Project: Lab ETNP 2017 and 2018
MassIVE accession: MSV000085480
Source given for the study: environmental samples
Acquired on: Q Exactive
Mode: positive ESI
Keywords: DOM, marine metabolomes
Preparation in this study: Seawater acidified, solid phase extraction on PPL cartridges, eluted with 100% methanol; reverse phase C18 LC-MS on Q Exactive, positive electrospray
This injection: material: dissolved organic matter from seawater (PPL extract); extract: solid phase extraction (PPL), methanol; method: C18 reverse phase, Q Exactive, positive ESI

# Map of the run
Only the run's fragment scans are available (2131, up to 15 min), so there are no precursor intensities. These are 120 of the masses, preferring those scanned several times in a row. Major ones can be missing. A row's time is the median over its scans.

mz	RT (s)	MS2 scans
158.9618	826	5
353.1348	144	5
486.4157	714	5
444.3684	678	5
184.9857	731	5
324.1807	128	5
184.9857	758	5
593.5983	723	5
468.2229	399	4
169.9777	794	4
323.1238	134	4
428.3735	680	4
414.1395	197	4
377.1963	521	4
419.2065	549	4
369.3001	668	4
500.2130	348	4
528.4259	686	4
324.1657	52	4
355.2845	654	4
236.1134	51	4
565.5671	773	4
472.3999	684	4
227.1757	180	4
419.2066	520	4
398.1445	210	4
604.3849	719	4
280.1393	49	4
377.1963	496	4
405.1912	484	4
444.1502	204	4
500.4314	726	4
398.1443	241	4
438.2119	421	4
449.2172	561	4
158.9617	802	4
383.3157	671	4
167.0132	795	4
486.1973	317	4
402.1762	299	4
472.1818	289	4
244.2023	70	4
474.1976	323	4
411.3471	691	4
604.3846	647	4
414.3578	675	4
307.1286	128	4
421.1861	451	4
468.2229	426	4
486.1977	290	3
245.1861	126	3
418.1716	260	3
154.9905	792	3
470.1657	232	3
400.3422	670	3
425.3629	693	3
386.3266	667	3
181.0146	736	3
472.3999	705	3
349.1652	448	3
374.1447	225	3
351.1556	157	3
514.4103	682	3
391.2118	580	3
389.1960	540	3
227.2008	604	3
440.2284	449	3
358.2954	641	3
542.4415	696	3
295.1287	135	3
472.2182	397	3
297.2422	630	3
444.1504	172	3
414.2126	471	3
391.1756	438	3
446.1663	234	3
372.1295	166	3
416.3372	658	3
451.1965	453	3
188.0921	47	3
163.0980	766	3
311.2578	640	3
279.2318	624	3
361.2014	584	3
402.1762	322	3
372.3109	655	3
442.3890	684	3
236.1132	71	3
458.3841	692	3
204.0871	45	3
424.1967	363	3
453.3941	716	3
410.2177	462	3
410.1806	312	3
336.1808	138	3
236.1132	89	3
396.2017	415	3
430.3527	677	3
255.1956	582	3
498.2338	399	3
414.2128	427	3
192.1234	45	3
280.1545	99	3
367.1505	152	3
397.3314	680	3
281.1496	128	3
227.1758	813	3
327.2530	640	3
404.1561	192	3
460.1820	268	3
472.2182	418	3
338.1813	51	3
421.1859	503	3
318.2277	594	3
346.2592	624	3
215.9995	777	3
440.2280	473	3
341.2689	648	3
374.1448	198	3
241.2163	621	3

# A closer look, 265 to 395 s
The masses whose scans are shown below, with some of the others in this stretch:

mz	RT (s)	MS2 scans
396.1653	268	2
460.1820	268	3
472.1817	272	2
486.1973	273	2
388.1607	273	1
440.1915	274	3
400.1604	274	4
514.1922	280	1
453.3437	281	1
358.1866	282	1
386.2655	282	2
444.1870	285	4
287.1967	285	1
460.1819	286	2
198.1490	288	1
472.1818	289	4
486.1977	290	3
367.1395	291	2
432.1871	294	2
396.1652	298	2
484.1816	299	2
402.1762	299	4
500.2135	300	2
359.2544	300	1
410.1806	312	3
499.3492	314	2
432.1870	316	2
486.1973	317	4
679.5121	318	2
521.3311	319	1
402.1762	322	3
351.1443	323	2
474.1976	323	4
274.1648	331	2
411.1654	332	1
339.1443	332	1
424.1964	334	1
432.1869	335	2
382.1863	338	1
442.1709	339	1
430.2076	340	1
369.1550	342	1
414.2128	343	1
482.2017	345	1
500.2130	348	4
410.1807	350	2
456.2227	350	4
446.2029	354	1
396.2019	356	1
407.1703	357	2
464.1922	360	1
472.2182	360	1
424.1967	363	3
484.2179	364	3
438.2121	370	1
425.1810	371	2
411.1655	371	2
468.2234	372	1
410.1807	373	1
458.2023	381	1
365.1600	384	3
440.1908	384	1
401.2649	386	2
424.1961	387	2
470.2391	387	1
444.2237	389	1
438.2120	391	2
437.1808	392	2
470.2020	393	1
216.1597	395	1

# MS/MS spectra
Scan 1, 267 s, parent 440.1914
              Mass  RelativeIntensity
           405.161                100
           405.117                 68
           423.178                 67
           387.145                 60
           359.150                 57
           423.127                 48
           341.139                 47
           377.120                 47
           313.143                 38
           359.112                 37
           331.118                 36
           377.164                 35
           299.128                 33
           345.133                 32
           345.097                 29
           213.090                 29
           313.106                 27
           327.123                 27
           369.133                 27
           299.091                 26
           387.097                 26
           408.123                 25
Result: Ion formula C21H30NO9+; adduct and structure open.

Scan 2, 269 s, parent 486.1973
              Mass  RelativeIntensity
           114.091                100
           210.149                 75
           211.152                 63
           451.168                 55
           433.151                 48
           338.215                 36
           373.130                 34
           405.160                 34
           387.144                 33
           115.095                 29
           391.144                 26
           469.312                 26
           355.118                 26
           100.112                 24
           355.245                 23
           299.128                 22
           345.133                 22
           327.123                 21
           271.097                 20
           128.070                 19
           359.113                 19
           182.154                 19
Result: Ion formula C22H32NO11+; adduct and structure open.

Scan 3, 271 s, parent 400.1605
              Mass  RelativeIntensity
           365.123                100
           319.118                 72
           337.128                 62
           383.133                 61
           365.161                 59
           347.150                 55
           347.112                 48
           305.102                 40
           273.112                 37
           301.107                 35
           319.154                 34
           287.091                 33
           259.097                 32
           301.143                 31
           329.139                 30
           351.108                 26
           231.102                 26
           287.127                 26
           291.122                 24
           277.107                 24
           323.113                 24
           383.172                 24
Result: C18H26NO9+; most likely C18H22O9 as [M+NH4]+. No structure assigned.

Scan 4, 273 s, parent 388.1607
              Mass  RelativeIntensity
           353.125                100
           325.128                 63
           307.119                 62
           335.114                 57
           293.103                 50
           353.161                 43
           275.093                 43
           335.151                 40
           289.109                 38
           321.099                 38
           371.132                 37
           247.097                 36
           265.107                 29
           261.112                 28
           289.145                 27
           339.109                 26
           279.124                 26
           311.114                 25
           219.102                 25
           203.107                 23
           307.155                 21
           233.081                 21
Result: Ion formula C17H26NO9+; adduct and structure open.

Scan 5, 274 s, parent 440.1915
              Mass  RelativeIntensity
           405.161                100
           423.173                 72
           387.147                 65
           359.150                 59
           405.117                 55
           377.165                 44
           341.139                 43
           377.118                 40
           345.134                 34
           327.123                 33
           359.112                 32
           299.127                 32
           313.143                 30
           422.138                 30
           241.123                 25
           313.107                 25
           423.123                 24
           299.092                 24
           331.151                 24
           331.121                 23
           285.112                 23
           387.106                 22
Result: Ion formula C21H30NO9+; adduct and structure open. This scan alone may not settle the call.

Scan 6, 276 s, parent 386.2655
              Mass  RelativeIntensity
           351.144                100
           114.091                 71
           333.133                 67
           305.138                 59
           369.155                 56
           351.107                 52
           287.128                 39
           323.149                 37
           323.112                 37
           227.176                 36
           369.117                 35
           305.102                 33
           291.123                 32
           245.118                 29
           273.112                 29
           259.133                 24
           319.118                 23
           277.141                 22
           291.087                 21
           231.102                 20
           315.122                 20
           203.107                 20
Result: Ion formula C19H36N3O5+; adduct and structure open. This scan alone may not settle the call. Some main peaks are unassigned, so the spectrum may be mixed.

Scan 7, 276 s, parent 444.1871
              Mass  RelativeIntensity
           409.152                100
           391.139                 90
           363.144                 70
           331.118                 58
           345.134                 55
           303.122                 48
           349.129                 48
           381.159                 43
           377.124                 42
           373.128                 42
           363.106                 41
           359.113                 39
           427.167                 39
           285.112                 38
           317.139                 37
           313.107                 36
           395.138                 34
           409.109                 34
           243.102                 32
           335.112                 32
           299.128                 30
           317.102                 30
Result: C20H30NO10+; most likely C20H26O10 as [M+NH4]+. No structure assigned.

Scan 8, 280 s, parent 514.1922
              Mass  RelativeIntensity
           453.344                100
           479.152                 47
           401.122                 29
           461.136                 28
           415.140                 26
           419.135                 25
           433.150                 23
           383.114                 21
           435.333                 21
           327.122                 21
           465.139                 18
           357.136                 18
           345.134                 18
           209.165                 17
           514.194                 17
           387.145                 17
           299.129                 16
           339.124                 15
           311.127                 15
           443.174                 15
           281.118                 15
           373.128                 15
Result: Tentative composition C23H32NO12+.

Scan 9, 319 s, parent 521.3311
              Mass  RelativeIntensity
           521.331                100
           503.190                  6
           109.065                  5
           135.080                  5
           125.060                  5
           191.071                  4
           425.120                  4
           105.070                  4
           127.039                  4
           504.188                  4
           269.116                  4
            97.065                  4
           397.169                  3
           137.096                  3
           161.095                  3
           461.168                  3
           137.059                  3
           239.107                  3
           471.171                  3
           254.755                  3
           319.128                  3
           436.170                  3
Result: C25H46N4NaO6+; most likely C25H46N4O6 as [M+Na]+. No structure assigned. Class: Fatty Acyls. Another ion of the same compound would help confirm this.

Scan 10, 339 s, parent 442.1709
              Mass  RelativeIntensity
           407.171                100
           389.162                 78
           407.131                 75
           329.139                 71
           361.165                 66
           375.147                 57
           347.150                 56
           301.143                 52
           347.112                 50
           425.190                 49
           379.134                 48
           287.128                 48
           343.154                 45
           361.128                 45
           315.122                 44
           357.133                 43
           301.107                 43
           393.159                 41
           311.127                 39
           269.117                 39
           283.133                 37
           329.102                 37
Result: C20H28NO10+; most likely C20H24O10 as [M+NH4]+. No structure assigned.

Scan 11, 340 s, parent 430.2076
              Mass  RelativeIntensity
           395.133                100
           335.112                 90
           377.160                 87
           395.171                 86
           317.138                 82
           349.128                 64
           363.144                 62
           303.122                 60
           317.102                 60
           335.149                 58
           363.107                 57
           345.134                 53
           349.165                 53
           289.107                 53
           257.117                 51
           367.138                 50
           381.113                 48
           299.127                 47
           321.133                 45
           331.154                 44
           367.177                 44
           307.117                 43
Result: Precursor loses H2O + NH3 to 395.171. C20H32NO9+; most likely C20H28O9 as [M+NH4]+. No structure assigned.

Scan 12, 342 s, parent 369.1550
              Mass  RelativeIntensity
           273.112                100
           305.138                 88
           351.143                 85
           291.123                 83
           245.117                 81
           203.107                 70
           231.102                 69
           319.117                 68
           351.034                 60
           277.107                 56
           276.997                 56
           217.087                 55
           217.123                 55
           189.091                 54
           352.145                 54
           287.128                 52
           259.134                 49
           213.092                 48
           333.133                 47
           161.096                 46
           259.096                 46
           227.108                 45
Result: Precursor loses 2 H2O to 333.133, CH2O2 + H2O to 305.138, C6H12O6 to 189.091. C18H25O8+; most likely C18H24O8 as [M+H]+. No structure assigned.

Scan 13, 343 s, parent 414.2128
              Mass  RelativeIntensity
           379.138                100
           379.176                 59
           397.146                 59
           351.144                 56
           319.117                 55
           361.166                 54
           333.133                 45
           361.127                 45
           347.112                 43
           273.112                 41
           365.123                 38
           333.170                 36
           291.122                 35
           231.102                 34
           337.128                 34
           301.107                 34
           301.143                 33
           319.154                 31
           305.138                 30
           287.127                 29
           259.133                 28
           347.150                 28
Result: Precursor loses H2O + NH3 to 379.176. C20H32NO8+; most likely C20H28O8 as [M+NH4]+. No structure assigned.

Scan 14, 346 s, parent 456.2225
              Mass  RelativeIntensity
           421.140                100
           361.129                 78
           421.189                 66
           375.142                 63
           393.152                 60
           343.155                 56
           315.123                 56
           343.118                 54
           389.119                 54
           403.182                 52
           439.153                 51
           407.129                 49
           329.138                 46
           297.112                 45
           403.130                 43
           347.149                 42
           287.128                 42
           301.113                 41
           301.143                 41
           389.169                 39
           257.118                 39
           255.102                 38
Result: Ion formula C22H34NO9+; adduct and structure open.

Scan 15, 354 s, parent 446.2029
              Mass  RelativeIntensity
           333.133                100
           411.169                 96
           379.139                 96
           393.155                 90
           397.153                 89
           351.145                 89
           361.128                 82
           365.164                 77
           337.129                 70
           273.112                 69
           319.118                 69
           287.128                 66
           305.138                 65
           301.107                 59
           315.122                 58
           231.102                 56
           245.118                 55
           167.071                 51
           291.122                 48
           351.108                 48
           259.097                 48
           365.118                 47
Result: C20H32NO10+; most likely C20H28O10 as [M+NH4]+. No structure assigned.

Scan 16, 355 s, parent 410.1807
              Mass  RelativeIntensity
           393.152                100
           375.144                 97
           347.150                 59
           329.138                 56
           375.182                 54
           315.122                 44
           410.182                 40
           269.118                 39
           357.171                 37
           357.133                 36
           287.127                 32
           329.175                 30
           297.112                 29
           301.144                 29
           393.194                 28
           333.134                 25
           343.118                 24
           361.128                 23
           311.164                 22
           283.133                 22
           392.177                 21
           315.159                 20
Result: Precursor loses H2O + NH3 to 375.144. C20H28NO8+; most likely C20H24O8 as [M+NH4]+. No structure assigned.

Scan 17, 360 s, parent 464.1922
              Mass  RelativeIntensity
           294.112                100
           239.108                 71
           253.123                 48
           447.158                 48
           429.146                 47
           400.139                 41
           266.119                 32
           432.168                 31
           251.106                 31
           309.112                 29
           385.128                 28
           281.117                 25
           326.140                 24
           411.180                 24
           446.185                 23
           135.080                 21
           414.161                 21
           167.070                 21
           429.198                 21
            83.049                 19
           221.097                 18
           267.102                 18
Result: Fragments with one fitting formula: 135.080 C9H11O+, 83.049 C5H7O+. No confident formula. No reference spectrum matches.

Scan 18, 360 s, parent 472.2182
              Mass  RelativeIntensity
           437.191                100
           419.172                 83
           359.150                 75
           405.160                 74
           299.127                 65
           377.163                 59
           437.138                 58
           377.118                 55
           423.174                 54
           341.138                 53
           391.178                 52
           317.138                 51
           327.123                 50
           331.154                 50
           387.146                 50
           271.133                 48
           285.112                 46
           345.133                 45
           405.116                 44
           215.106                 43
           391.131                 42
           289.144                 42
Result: C22H34NO10+; most likely C22H30O10 as [M+NH4]+. No structure assigned.

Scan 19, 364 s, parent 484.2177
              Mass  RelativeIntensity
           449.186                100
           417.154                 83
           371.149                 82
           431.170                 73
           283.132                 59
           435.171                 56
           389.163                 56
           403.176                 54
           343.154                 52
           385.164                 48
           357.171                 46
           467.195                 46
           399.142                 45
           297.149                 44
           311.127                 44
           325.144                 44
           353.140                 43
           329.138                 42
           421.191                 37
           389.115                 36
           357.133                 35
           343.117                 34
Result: C23H34NO10+; most likely C23H30O10 as [M+NH4]+. No structure assigned.

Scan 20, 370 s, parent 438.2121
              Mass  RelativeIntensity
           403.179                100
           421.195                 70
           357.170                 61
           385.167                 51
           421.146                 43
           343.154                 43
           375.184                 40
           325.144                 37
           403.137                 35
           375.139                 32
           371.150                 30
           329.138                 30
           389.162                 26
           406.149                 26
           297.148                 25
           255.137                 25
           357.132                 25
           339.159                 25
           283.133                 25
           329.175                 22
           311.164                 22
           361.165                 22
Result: C22H32NO8+; most likely C22H28O8 as [M+NH4]+. No structure assigned.

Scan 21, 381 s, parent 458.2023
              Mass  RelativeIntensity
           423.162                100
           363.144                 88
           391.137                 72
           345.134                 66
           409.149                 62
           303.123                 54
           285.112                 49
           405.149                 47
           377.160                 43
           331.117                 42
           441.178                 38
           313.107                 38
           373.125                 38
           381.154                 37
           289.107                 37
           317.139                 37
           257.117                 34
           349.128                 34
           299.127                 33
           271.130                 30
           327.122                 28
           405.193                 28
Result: C21H32NO10+; most likely C21H28O10 as [M+NH4]+. No structure assigned.

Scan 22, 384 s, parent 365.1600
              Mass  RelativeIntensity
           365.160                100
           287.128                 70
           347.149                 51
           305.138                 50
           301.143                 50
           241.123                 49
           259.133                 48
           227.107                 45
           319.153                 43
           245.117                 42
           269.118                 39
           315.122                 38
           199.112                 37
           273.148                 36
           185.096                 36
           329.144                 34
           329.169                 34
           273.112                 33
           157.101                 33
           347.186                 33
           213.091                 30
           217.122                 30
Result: Precursor loses H2O to 347.149, CH2O2 to 319.153, C2H4O2 to 305.138, CH2O2 + H2O to 301.143. C19H25O7+; most likely C19H24O7 as [M+H]+. No structure assigned.

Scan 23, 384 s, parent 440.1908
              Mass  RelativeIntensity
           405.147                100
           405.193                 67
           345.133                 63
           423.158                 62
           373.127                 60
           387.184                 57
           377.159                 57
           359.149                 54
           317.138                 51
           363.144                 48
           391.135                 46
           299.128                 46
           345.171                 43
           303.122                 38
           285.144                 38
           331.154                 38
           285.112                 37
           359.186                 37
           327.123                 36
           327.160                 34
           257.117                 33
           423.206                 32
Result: C21H30NO9+; most likely C21H26O9 as [M+NH4]+. No structure assigned.

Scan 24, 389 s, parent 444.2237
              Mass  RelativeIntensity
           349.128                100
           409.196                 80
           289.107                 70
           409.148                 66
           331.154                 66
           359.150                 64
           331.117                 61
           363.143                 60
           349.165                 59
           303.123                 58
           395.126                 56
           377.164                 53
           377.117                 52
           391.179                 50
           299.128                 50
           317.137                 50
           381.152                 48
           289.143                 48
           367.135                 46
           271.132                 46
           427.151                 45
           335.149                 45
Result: C21H34NO9+; most likely C21H30O9 as [M+NH4]+. No structure assigned.

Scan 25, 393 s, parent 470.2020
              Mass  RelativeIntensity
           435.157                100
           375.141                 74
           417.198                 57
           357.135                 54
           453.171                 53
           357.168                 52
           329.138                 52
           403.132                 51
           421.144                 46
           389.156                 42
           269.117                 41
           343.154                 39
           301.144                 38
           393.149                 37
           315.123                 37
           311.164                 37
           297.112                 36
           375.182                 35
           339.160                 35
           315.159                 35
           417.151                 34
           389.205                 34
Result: Ion formula C22H32NO10+; adduct and structure open.

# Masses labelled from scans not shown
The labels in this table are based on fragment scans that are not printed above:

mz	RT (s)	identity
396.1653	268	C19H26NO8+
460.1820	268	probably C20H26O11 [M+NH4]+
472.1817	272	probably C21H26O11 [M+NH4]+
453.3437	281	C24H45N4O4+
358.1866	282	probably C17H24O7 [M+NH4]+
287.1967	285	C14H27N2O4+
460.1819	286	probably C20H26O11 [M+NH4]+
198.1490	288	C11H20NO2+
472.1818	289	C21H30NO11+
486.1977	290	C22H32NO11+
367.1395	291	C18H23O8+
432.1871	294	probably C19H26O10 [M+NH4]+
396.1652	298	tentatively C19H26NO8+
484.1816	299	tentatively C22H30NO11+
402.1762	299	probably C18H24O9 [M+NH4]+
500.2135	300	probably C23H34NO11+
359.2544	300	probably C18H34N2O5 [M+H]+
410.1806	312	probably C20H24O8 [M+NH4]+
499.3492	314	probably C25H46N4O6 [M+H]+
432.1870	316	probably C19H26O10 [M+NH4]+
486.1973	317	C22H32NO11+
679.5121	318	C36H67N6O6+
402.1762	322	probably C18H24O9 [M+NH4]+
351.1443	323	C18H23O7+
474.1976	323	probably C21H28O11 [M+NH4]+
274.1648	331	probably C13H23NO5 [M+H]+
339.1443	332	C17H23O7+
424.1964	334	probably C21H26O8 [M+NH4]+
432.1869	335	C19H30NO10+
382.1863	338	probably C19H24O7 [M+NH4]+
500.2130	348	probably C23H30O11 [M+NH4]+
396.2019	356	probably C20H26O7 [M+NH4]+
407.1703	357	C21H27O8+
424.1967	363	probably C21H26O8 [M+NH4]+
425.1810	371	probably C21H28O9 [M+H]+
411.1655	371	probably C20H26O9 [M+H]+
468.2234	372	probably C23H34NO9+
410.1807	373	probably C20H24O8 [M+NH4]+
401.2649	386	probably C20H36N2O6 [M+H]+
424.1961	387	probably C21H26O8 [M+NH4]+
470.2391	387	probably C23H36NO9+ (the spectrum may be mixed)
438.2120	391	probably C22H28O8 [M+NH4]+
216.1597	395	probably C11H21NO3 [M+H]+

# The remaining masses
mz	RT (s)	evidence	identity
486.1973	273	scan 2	C22H32NO11+
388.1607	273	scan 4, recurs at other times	C17H26NO9+ (perhaps background, or a peak's tail)
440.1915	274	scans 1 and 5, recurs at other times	C21H30NO9+ (perhaps background, or a peak's tail)
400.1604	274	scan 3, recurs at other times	probably C18H22O9 [M+NH4]+ (perhaps background, or a peak's tail)
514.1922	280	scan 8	tentatively C23H32NO12+
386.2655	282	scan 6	probably C19H36N3O5+ (the spectrum may be mixed)
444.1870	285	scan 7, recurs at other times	probably C20H26O10 [M+NH4]+ (perhaps background, or a peak's tail)
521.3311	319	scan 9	probably C25H46N4O6 [M+Na]+
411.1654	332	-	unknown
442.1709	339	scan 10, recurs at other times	probably C20H24O10 [M+NH4]+ (perhaps background, or a peak's tail)
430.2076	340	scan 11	probably C20H28O9 [M+NH4]+
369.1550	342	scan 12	probably C18H24O8 [M+H]+
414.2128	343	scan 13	probably C20H28O8 [M+NH4]+
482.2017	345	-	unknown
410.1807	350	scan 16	probably C20H24O8 [M+NH4]+
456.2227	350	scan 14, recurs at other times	probably C22H34NO9+ (perhaps background, or a peak's tail)
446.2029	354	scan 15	probably C20H28O10 [M+NH4]+
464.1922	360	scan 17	unknown
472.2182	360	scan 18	probably C22H30O10 [M+NH4]+
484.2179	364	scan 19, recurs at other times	probably C23H30O10 [M+NH4]+ (perhaps background, or a peak's tail)
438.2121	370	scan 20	probably C22H28O8 [M+NH4]+
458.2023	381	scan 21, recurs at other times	probably C21H28O10 [M+NH4]+ (perhaps background, or a peak's tail)
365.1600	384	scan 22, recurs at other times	probably C19H24O7 [M+H]+ (perhaps background, or a peak's tail)
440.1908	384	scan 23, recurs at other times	probably C21H26O9 [M+NH4]+ (perhaps background, or a peak's tail)
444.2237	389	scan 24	probably C21H30O9 [M+NH4]+
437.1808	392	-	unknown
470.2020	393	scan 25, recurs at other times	probably C22H32NO10+ (perhaps background, or a peak's tail)